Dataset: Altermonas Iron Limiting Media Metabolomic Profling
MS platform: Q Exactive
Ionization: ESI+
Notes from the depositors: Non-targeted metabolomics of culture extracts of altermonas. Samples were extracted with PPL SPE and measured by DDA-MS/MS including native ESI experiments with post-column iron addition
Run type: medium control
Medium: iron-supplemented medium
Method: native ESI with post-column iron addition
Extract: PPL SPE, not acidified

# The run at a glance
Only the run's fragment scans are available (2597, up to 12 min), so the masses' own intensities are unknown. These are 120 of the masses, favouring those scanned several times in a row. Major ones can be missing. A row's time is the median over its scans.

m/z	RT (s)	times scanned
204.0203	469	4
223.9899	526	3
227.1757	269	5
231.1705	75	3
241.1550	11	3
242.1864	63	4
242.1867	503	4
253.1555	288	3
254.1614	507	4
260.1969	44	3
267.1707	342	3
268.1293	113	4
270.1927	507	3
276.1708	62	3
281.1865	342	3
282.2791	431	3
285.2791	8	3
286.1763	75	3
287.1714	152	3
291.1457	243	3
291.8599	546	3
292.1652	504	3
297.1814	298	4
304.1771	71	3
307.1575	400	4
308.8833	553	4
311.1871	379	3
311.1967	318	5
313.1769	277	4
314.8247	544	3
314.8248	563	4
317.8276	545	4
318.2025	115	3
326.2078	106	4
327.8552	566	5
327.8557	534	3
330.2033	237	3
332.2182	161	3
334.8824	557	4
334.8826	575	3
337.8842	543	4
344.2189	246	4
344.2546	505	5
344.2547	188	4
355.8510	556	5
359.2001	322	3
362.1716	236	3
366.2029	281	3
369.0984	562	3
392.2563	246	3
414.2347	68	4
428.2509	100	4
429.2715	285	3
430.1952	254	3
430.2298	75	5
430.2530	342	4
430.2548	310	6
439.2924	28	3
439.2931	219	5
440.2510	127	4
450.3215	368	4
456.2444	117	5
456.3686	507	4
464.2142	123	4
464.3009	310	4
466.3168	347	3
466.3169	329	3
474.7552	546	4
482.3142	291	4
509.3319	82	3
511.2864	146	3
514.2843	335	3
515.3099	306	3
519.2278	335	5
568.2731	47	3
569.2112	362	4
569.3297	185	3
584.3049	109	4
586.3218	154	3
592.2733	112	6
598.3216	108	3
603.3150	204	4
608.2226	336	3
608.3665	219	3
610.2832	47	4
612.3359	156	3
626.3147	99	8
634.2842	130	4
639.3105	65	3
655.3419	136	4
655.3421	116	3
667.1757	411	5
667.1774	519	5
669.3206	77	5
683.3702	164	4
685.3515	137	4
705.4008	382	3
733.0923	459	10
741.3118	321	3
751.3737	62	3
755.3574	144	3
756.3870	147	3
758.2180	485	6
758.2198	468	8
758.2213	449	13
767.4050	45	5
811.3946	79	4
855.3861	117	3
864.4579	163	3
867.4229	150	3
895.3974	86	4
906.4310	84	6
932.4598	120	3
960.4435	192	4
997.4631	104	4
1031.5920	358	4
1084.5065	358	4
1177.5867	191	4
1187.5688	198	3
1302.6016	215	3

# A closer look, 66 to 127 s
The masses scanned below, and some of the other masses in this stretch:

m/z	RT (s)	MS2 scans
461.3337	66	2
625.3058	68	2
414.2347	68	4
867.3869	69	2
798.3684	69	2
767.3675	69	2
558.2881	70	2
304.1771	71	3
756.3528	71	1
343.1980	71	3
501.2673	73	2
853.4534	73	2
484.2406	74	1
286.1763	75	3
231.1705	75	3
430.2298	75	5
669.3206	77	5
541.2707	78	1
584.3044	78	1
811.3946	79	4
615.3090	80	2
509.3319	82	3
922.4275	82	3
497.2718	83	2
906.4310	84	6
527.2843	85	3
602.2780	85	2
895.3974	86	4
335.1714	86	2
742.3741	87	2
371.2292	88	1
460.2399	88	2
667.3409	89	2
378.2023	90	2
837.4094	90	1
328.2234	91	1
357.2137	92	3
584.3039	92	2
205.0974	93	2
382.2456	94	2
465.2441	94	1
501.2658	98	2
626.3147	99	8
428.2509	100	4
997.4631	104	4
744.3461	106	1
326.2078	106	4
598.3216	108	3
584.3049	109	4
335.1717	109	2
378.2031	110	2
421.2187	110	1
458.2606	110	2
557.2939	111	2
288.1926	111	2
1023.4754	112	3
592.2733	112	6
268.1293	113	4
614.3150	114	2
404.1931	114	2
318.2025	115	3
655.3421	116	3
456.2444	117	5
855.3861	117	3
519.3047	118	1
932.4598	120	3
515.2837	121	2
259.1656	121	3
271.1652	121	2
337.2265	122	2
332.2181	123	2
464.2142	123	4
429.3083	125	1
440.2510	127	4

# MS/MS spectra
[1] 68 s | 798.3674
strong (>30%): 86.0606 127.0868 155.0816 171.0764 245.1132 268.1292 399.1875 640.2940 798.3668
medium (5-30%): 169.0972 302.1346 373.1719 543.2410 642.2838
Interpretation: Low-mass fragments fit 171.0764 C7H11N2O3+, 169.0972 C8H13N2O2+, 155.0816 C7H11N2O2+, 127.0868 C6H11N2O+, 86.0606 C4H8NO+. No confident formula. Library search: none.

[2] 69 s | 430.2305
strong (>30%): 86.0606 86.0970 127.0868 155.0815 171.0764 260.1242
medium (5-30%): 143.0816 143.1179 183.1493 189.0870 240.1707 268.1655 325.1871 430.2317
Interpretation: C18H32N5O7+; most likely C18H31N5O7 as [M+H]+. No structure assigned. Class: Polypeptides.
Possible structures for C18H31N5O7 [M+H]+ (probability):
0.07 CC(C)CC(NC(=O)C1CCCN1C(=O)CN)C(=O)NCC(=O)NC(CO)C(=O)O
0.04 CCC(C)C(NC(=O)C1CCCN1C(=O)CN)C(=O)NCC(=O)NC(CO)C(=O)O
0.89 none of these
Peak formulas, by exact mass:
86.0606: C4H8NO+
86.0970: C5H12N+
127.0868: C6H11N2O+
143.0816: C6H11N2O2+
143.1179: C7H15N2O+
155.0815: C7H11N2O2+
171.0764: C7H11N2O3+
183.1493: C10H19N2O+
189.0870: C7H13N2O4+
240.1707: C12H22N3O2+
260.1242: C10H18N3O5+
268.1655: C13H22N3O3+
325.1871: C15H25N4O4+
430.2317: C18H32N5O7+ precursor

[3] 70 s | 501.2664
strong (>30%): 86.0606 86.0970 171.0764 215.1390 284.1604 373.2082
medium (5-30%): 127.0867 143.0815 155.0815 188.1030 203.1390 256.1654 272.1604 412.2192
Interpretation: C21H37N6O8+; most likely C21H36N6O8 as [M+H]+. No structure assigned. A better scan would help confirm this.
Peak formulas, by exact mass:
86.0606: C4H8NO+
86.0970: C5H12N+
127.0867: C6H11N2O+
143.0815: C6H11N2O2+
155.0815: C7H11N2O2+
171.0764: C7H11N2O3+
188.1030: C7H14N3O3+
203.1390: C9H19N2O3+
215.1390: C10H19N2O3+
256.1654: C12H22N3O3+
272.1604: C12H22N3O4+
284.1604: C13H22N3O4+
373.2082: C16H29N4O6+
412.2192: C18H30N5O6+ (loss of C3H7NO2)

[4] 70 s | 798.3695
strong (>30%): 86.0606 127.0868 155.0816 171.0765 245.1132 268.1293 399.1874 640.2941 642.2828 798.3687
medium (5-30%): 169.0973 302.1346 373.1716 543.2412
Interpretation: Low-mass fragments fit 171.0765 C7H11N2O3+, 169.0973 C8H13N2O2+, 155.0816 C7H11N2O2+, 127.0868 C6H11N2O+, 86.0606 C4H8NO+. No confident formula. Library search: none.

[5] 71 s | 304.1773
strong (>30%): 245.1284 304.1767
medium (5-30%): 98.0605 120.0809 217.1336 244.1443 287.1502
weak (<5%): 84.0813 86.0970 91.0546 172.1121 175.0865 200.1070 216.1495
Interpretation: [M+H]+ of C15H21N5O2; a weak lead is N=C(N)NCCCC1NC(=O)C(Cc2ccccc2)NC1=O or something close to it. Class: Carboxylic acids and derivatives.
Peak formulas, by exact mass:
98.0605: C5H8NO+
120.0809: C8H10N+
200.1070: C13H14NO+
217.1336: C13H17N2O+ (loss of C2H5N3O)
244.1443: C14H18N3O+ (loss of CH4N2O)
245.1284: C14H17N2O2+ (loss of CH5N3)
287.1502: C15H19N4O2+ (loss of NH3)
304.1767: C15H22N5O2+ precursor

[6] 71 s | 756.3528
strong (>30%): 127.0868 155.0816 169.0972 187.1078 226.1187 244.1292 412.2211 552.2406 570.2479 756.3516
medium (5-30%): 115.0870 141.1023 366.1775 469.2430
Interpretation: Tentative composition C31H50N9O13+.
Peak formulas, by exact mass:
115.0870: C5H11N2O+
127.0868: C6H11N2O+
141.1023: C7H13N2O+
155.0816: C7H11N2O2+
169.0972: C8H13N2O2+
187.1078: C8H15N2O3+
226.1187: C10H16N3O3+
244.1292: C10H18N3O4+
570.2479: C18H36N9O12+
756.3516: C31H50N9O13+ precursor

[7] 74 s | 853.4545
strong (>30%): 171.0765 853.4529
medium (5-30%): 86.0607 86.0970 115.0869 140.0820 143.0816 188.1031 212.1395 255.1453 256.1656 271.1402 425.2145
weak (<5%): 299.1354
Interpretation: Tentative composition C36H61N12O12+.
Peak formulas, by exact mass:
86.0607: C4H8NO+
86.0970: C5H12N+
115.0869: C5H11N2O+
140.0820: C6H10N3O+
143.0816: C6H11N2O2+
171.0765: C7H11N2O3+
188.1031: C7H14N3O3+
212.1395: C10H18N3O2+
255.1453: C11H19N4O3+
256.1656: C12H22N3O3+
853.4529: C36H61N12O12+ precursor

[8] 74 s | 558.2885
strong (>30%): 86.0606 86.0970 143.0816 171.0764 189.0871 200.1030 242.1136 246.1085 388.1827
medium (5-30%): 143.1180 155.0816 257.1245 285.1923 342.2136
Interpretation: Tentative composition C23H40N7O9+. A better scan would help confirm this.
Peak formulas, by exact mass:
86.0606: C4H8NO+
86.0970: C5H12N+
143.0816: C6H11N2O2+
143.1180: C7H15N2O+
155.0816: C7H11N2O2+
171.0764: C7H11N2O3+
189.0871: C7H13N2O4+
200.1030: C8H14N3O3+
242.1136: C10H16N3O4+
246.1085: C9H16N3O5+
285.1923: C13H25N4O3+
388.1827: C15H26N5O7+

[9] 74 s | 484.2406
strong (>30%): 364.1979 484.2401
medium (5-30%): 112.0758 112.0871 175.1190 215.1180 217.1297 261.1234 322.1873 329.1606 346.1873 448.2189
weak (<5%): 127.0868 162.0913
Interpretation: Tentative composition C21H34N5O8+.
Peak formulas, by exact mass:
112.0758: C6H10NO+
112.0871: C5H10N3+
127.0868: C6H11N2O+
162.0913: C10H12NO+
175.1190: C6H15N4O2+
215.1180: C13H15N2O+
217.1297: C8H17N4O3+
261.1234: C14H17N2O3+
322.1873: C15H24N5O3+
329.1606: C16H25O7+
448.2189: C21H30N5O6+ (loss of 2 H2O)
484.2401: C21H34N5O8+ precursor

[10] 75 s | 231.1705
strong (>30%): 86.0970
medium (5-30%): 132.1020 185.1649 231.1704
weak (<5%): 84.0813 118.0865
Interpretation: [M+H]+ of C11H22N2O3; a weak lead is H-Ile-Val-OH, CCC(C)C(N)C(=O)NC(C(=O)O)C(C)C or something close to it.
Possible structures for C11H22N2O3 [M+H]+ (probability):
0.26 H-Ile-Val-OH, CCC(C)C(N)C(=O)NC(C(=O)O)C(C)C
0.06 Leucylvaline, CC(C)CC(N)C(=O)NC(C(=O)O)C(C)C
0.68 none of these
Peak formulas, by exact mass:
86.0970: C5H12N+
132.1020: C6H14NO2+ (loss of C5H9NO)
185.1649: C10H21N2O+ (loss of CH2O2)
231.1704: C11H23N2O3+ precursor

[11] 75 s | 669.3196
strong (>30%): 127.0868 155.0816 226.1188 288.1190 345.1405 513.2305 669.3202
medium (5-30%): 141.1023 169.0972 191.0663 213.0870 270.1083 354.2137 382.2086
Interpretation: Tentative composition C28H45N8O11+.
Peak formulas, by exact mass:
127.0868: C6H11N2O+
141.1023: C7H13N2O+
155.0816: C7H11N2O2+
169.0972: C8H13N2O2+
191.0663: C6H11N2O5+
213.0870: C9H13N2O4+
226.1188: C10H16N3O3+
270.1083: C11H16N3O5+
288.1190: C11H18N3O6+
513.2305: C21H33N6O9+
669.3202: C28H45N8O11+ precursor

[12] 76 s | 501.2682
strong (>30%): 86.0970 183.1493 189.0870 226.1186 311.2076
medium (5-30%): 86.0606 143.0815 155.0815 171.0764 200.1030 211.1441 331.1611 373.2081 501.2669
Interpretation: C21H37N6O8+; most likely C21H36N6O8 as [M+H]+. No structure assigned.
Peak formulas, by exact mass:
86.0606: C4H8NO+
86.0970: C5H12N+
143.0815: C6H11N2O2+
155.0815: C7H11N2O2+
171.0764: C7H11N2O3+
183.1493: C10H19N2O+
189.0870: C7H13N2O4+
200.1030: C8H14N3O3+
211.1441: C11H19N2O2+
226.1186: C10H16N3O3+
331.1611: C13H23N4O6+
373.2081: C16H29N4O6+
501.2669: C21H37N6O8+ precursor

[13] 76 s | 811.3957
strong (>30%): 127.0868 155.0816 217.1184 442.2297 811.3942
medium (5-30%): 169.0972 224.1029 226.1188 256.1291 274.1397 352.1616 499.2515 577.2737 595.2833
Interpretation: C34H55N10O13+; most likely C34H54N10O13 as [M+H]+. No structure assigned.
Possible structures for C34H54N10O13 [M+H]+ (probability):
0.13 CC(N)C(=O)NCC(=O)N1CCCC1C(=O)NC(CO)C(=O)NCC(=O)N1CCCC1C(=O)NC(C)C(=O)NCC(=O)N1CCCC1C(=O)NC(C(=O)O)C(C)O (in silico)
0.87 none of these
Peak formulas, by exact mass:
127.0868: C6H11N2O+
155.0816: C7H11N2O2+
169.0972: C8H13N2O2+
217.1184: C9H17N2O4+
224.1029: C10H14N3O3+
226.1188: C10H16N3O3+
256.1291: C11H18N3O4+
274.1397: C11H20N3O5+
811.3942: C34H55N10O13+ precursor

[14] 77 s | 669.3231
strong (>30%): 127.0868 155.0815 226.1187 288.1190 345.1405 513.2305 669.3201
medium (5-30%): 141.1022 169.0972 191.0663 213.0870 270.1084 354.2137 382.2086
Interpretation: Tentative composition C28H45N8O11+.
Peak formulas, by exact mass:
127.0868: C6H11N2O+
141.1022: C7H13N2O+
155.0815: C7H11N2O2+
169.0972: C8H13N2O2+
191.0663: C6H11N2O5+
213.0870: C9H13N2O4+
226.1187: C10H16N3O3+
270.1084: C11H16N3O5+
288.1190: C11H18N3O6+
513.2305: C21H33N6O9+
669.3201: C28H45N8O11+ precursor

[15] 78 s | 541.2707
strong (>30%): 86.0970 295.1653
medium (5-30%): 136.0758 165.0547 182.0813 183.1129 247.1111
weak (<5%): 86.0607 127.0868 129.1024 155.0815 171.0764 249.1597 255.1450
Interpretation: Low-mass fragments fit 136.0758 C8H10NO+, 86.0970 C5H12N+. Often a marker: 86.0970 (leucine or isoleucine immonium); isomers are possible. Formula candidates: C33H37N2O5+, score 0.31. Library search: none.

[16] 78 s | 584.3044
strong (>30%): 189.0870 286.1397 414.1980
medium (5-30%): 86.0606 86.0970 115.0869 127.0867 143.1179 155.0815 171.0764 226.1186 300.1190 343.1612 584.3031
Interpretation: Tentative composition C25H42N7O9+.
Peak formulas, by exact mass:
86.0606: C4H8NO+
86.0970: C5H12N+
115.0869: C5H11N2O+
127.0867: C6H11N2O+
143.1179: C7H15N2O+
155.0815: C7H11N2O2+
171.0764: C7H11N2O3+
189.0870: C7H13N2O4+
226.1186: C10H16N3O3+
286.1397: C12H20N3O5+
300.1190: C12H18N3O6+
343.1612: C14H23N4O6+
414.1980: C17H28N5O7+
584.3031: C25H42N7O9+ precursor

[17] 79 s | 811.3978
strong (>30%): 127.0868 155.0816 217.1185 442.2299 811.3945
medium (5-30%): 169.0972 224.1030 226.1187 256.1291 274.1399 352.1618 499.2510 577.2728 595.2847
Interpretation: C34H55N10O13+; most likely C34H54N10O13 as [M+H]+. No structure assigned.
Possible structures for C34H54N10O13 [M+H]+ (probability):
0.13 CC(N)C(=O)NCC(=O)N1CCCC1C(=O)NC(CO)C(=O)NCC(=O)N1CCCC1C(=O)NC(C)C(=O)NCC(=O)N1CCCC1C(=O)NC(C(=O)O)C(C)O (in silico)
0.87 none of these
Peak formulas, by exact mass:
127.0868: C6H11N2O+
155.0816: C7H11N2O2+
169.0972: C8H13N2O2+
217.1185: C9H17N2O4+
224.1030: C10H14N3O3+
226.1187: C10H16N3O3+
256.1291: C11H18N3O4+
274.1399: C11H20N3O5+
811.3945: C34H55N10O13+ precursor

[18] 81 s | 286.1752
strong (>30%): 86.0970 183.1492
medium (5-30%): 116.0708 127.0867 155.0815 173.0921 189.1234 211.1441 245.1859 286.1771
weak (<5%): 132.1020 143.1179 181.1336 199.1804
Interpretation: Tentative composition C13H24N3O4+. A better scan would help confirm this.
Possible structures for C13H23N3O4 [M+H]+ (probability):
0.13 CC(C)CC(N)C(=O)NCC(=O)N1CCCC1C(=O)O
0.03 Ile-Gly-Pro, CCC(C)C(N)C(=O)NCC(=O)N1CCCC1C(=O)O
0.84 none of these
Peak formulas, by exact mass:
86.0970: C5H12N+
116.0708: C5H10NO2+
127.0867: C6H11N2O+
132.1020: C6H14NO2+
155.0815: C7H11N2O2+
173.0921: C7H13N2O3+
183.1492: C10H19N2O+
189.1234: C8H17N2O3+ (loss of C5H7NO)
211.1441: C11H19N2O2+ (loss of C2H5NO2)
286.1771: C13H24N3O4+ precursor

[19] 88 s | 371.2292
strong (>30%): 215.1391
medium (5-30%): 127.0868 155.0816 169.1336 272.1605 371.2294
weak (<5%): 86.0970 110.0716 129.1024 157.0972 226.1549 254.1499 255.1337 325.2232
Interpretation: The ion is C17H31N4O5+. A better scan would help confirm this.
Possible structures (probability):
0.05 Glu-Lys-Leu, CC(C)CC(NC(=O)C(CCCCN)NC(=O)C(N)CCC(=O)O)C(=O)O as [M+H-H2O]+
0.04 CC(C)CC(NC(=O)C(CCCCN)NC(=O)C1CCC(=O)N1)C(=O)O as [M+H]+ (in silico)
0.04 Glu-Lys-Ile, CCC(C)C(NC(=O)C(CCCCN)NC(=O)C(N)CCC(=O)O)C(=O)O as [M+H-H2O]+
0.87 none of these
Peak formulas, by exact mass:
127.0868: C6H11N2O+
129.1024: C6H13N2O+
155.0816: C7H11N2O2+
169.1336: C9H17N2O+
215.1391: C10H19N2O3+
272.1605: C12H22N3O4+ (loss of C5H9NO)
371.2294: C17H31N4O5+ precursor

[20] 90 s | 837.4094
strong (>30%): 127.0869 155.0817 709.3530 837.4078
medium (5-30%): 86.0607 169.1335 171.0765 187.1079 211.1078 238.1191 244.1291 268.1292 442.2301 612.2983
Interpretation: C36H57N10O13+; most likely C36H56N10O13 as [M+H]+. No structure assigned.
Peak formulas, by exact mass:
86.0607: C4H8NO+
127.0869: C6H11N2O+
155.0817: C7H11N2O2+
169.1335: C9H17N2O+
171.0765: C7H11N2O3+
187.1079: C8H15N2O3+
211.1078: C10H15N2O3+
238.1191: C11H16N3O3+
244.1291: C10H18N3O4+
268.1292: C12H18N3O4+
612.2983: C26H42N7O10+
837.4078: C36H57N10O13+ precursor

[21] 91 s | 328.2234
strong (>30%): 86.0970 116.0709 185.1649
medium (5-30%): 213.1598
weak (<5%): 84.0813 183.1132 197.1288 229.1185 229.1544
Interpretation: C16H30N3O4+; most likely C16H29N3O4 as [M+H]+. No structure assigned. Class: Carboxylic acids and derivatives.
Possible structures for C16H29N3O4 [M+H]+ (probability):
0.10 Ile-Val-Pro, CCC(C)C(N)C(=O)NC(C(=O)N1CCCC1C(=O)O)C(C)C
0.08 Val-Ile-Pro, CCC(C)C(NC(=O)C(N)C(C)C)C(=O)N1CCCC1C(=O)O
0.06 Leu-Val-Pro, CC(C)CC(N)C(=O)NC(C(=O)N1CCCC1C(=O)O)C(C)C
0.04 Val-Leu-Pro, CC(C)CC(NC(=O)C(N)C(C)C)C(=O)N1CCCC1C(=O)O
0.72 none of these
Peak formulas, by exact mass:
86.0970: C5H12N+
116.0709: C5H10NO2+
185.1649: C10H21N2O+
213.1598: C11H21N2O2+

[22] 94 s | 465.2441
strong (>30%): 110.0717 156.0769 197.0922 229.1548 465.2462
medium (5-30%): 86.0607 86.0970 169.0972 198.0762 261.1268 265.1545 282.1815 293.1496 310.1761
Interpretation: Formula candidates: C21H33N6O6+, score 0.89. Top candidate: [M+H]+ of C21H32N6O6. Assuming C21H33N6O6+: peaks explained: 310.1761 C15H24N3O4+, 293.1496 C15H21N2O4+, 282.1815 C14H24N3O3+, 265.1545 C14H21N2O3+, 229.1548 C11H21N2O3+, 198.0762 C9H12NO4+, 197.0922 C9H13N2O3+, 169.0972 C8H13N2O2+, 156.0769 C6H10N3O2+, 110.0717 C5H8N3+, 86.0970 C5H12N+, 86.0607 C4H8NO+. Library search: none.

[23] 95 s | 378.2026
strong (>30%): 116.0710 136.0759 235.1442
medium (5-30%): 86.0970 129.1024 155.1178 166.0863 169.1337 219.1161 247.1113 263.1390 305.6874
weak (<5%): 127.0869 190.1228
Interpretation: C19H28N3O5+; most likely C19H27N3O5 as [M+H]+. No structure assigned.
Possible structures for C19H27N3O5 [M+H]+ (probability):
0.27 Val-Tyr-Pro, CC(C)C(N)C(=O)NC(Cc1ccc(O)cc1)C(=O)N1CCCC1C(=O)O
0.20 Tyr-Val-Pro, CC(C)C(NC(=O)C(N)Cc1ccc(O)cc1)C(=O)N1CCCC1C(=O)O
0.53 none of these
Peak formulas, by exact mass:
86.0970: C5H12N+
116.0710: C5H10NO2+
127.0869: C6H11N2O+
129.1024: C6H13N2O+
136.0759: C8H10NO+
155.1178: C8H15N2O+
166.0863: C9H12NO2+
169.1337: C9H17N2O+
190.1228: C12H16NO+
235.1442: C13H19N2O2+
247.1113: C18H15O+
263.1390: C14H19N2O3+

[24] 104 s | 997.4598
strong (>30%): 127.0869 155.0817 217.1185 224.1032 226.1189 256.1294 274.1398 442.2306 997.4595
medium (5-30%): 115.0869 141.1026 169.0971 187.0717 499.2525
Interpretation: Low-mass fragments fit 169.0971 C8H13N2O2+, 155.0817 C7H11N2O2+, 141.1026 C7H13N2O+, 127.0869 C6H11N2O+, 115.0869 C5H11N2O+. No confident formula. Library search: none.

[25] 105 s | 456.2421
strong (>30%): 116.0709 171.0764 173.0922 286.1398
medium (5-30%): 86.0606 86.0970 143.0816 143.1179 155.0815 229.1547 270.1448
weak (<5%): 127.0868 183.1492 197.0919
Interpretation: Low-mass fragments fit 173.0922 C7H13N2O3+, 171.0764 C7H11N2O3+, 155.0815 C7H11N2O2+, 143.1179 C7H15N2O+, 143.0816 C6H11N2O2+, 116.0709 C5H10NO2+, 86.0970 C5H12N+, 86.0606 C4H8NO+. No confident formula. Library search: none.

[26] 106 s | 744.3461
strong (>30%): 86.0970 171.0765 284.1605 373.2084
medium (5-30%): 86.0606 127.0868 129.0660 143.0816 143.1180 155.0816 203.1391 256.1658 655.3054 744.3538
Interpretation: Low-mass fragments fit 171.0765 C7H11N2O3+, 155.0816 C7H11N2O2+, 143.1180 C7H15N2O+, 143.0816 C6H11N2O2+, 129.0660 C5H9N2O2+, 127.0868 C6H11N2O+, 86.0970 C5H12N+, 86.0606 C4H8NO+. Often a marker: 86.0970 (leucine or isoleucine immonium); isomers are possible. No confident formula. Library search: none.

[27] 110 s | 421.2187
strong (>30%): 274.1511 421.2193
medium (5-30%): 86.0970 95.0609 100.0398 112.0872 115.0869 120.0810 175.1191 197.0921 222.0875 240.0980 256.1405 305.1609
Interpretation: Low-mass fragments fit 120.0810 C8H10N+, 115.0869 C5H11N2O+, 112.0872 C5H10N3+, 100.0398 C4H6NO2+, 95.0609 C5H7N2+, 86.0970 C5H12N+. Often a marker: 120.0810 (phenylalanine immonium); isomers are possible. No confident formula. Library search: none.

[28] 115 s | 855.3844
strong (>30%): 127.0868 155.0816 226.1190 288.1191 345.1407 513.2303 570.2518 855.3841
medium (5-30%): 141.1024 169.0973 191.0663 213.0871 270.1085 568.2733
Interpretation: Low-mass fragments fit 169.0973 C8H13N2O2+, 155.0816 C7H11N2O2+, 141.1024 C7H13N2O+, 127.0868 C6H11N2O+. No confident formula. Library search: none.

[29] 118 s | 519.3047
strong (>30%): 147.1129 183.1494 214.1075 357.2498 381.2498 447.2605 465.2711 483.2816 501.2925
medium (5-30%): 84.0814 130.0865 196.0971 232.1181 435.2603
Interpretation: C23H43N4O9+; most likely C23H42N4O9 as [M+H]+. No structure assigned.
Peak formulas, by exact mass:
84.0814: C5H10N+
130.0865: C6H12NO2+
147.1129: C6H15N2O2+
183.1494: C10H19N2O+
196.0971: C10H14NO3+
214.1075: C10H16NO4+
232.1181: C10H18NO5+
357.2498: C17H33N4O4+
465.2711: C23H37N4O6+ (loss of 3 H2O)
483.2816: C23H39N4O7+ (loss of 2 H2O)
501.2925: C23H41N4O8+ (loss of H2O)

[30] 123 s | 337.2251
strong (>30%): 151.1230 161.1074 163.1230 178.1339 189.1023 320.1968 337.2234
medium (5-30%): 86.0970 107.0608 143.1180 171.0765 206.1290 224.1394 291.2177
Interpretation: Tentative composition C17H29N4O3+.
Peak formulas, by exact mass:
86.0970: C5H12N+
107.0608: C6H7N2+
143.1180: C7H15N2O+
151.1230: C9H15N2+
161.1074: C10H13N2+
163.1230: C10H15N2+
171.0765: C7H11N2O3+
178.1339: C10H16N3+
189.1023: C11H13N2O+
206.1290: C11H16N3O+
224.1394: C11H18N3O2+
291.2177: C16H27N4O+ (loss of CH2O2)
320.1968: C17H26N3O3+ (loss of NH3)
337.2234: C17H29N4O3+ precursor

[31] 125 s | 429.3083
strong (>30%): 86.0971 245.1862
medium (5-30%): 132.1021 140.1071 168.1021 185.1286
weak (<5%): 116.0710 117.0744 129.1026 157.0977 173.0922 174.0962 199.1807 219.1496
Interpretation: Low-mass fragments fit 140.1071 C8H14NO+, 132.1021 C6H14NO2+, 86.0971 C5H12N+. Often a marker: 86.0971 (leucine or isoleucine immonium); isomers are possible. Formula candidates: C21H41N4O5+, score 0.31. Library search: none.

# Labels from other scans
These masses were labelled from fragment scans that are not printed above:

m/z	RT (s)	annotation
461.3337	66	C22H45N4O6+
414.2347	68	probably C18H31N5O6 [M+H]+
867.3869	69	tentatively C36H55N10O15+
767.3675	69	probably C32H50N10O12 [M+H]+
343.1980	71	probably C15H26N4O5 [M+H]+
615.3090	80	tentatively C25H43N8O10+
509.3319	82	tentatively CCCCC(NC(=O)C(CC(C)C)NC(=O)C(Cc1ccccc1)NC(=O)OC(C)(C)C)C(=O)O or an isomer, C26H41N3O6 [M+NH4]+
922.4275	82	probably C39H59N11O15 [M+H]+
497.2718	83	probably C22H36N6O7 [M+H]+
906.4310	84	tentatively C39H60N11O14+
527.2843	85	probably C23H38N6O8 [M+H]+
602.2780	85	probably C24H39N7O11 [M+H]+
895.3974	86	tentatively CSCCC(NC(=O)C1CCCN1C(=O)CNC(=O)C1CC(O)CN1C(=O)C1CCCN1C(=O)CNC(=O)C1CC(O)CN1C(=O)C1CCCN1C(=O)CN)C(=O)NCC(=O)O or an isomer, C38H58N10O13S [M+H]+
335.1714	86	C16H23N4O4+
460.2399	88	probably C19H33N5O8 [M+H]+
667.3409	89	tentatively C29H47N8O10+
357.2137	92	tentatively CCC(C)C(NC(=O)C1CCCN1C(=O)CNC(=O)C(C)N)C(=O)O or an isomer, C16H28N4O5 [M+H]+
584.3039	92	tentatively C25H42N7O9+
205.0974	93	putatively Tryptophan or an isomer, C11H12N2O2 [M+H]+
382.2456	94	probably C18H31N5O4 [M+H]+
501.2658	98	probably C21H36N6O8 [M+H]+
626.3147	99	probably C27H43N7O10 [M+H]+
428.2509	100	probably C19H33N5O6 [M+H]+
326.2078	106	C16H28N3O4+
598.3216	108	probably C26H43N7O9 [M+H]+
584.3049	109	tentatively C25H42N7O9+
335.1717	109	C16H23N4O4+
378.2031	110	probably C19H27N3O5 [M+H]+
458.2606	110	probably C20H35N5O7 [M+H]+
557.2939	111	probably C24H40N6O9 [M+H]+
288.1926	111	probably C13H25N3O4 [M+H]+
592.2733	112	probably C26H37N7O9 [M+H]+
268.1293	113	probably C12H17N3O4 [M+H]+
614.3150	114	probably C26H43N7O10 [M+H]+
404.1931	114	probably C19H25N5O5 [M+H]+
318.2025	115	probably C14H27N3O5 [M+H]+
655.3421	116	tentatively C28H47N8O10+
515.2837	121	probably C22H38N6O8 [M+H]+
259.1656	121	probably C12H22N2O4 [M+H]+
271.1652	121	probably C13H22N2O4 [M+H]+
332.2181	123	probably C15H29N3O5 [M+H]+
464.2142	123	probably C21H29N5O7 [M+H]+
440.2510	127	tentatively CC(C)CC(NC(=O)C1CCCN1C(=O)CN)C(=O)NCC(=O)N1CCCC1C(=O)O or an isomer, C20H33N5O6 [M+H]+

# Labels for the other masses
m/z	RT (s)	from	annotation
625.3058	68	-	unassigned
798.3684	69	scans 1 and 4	unassigned
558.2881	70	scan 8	tentatively C23H40N7O9+
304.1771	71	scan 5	tentatively N=C(N)NCCCC1NC(=O)C(Cc2ccccc2)NC1=O or an isomer, C15H21N5O2 [M+H]+
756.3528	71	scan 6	tentatively C31H50N9O13+
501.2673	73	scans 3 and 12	probably C21H36N6O8 [M+H]+
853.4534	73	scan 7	tentatively C36H61N12O12+
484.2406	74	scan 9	tentatively C21H34N5O8+
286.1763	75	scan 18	tentatively C13H24N3O4+
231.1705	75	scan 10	tentatively H-Ile-Val-OH or an isomer, C11H22N2O3 [M+H]+
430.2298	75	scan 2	probably C18H31N5O7 [M+H]+
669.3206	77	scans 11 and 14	tentatively C28H45N8O11+
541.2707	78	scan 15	unassigned
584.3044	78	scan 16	tentatively C25H42N7O9+
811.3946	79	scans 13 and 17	probably C34H54N10O13 [M+H]+
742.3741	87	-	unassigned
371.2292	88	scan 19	probably C17H31N4O5+
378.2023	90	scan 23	probably C19H27N3O5 [M+H]+
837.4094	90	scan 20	probably C36H56N10O13 [M+H]+
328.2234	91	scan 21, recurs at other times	probably C16H29N3O4 [M+H]+ (perhaps background, or a peak's tail)
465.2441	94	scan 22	unassigned
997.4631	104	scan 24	unassigned
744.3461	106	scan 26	unassigned
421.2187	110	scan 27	unassigned
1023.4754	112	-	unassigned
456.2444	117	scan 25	unassigned
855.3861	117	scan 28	unassigned
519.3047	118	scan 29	probably C23H42N4O9 [M+H]+
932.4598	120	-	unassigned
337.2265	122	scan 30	tentatively C17H29N4O3+
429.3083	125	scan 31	unassigned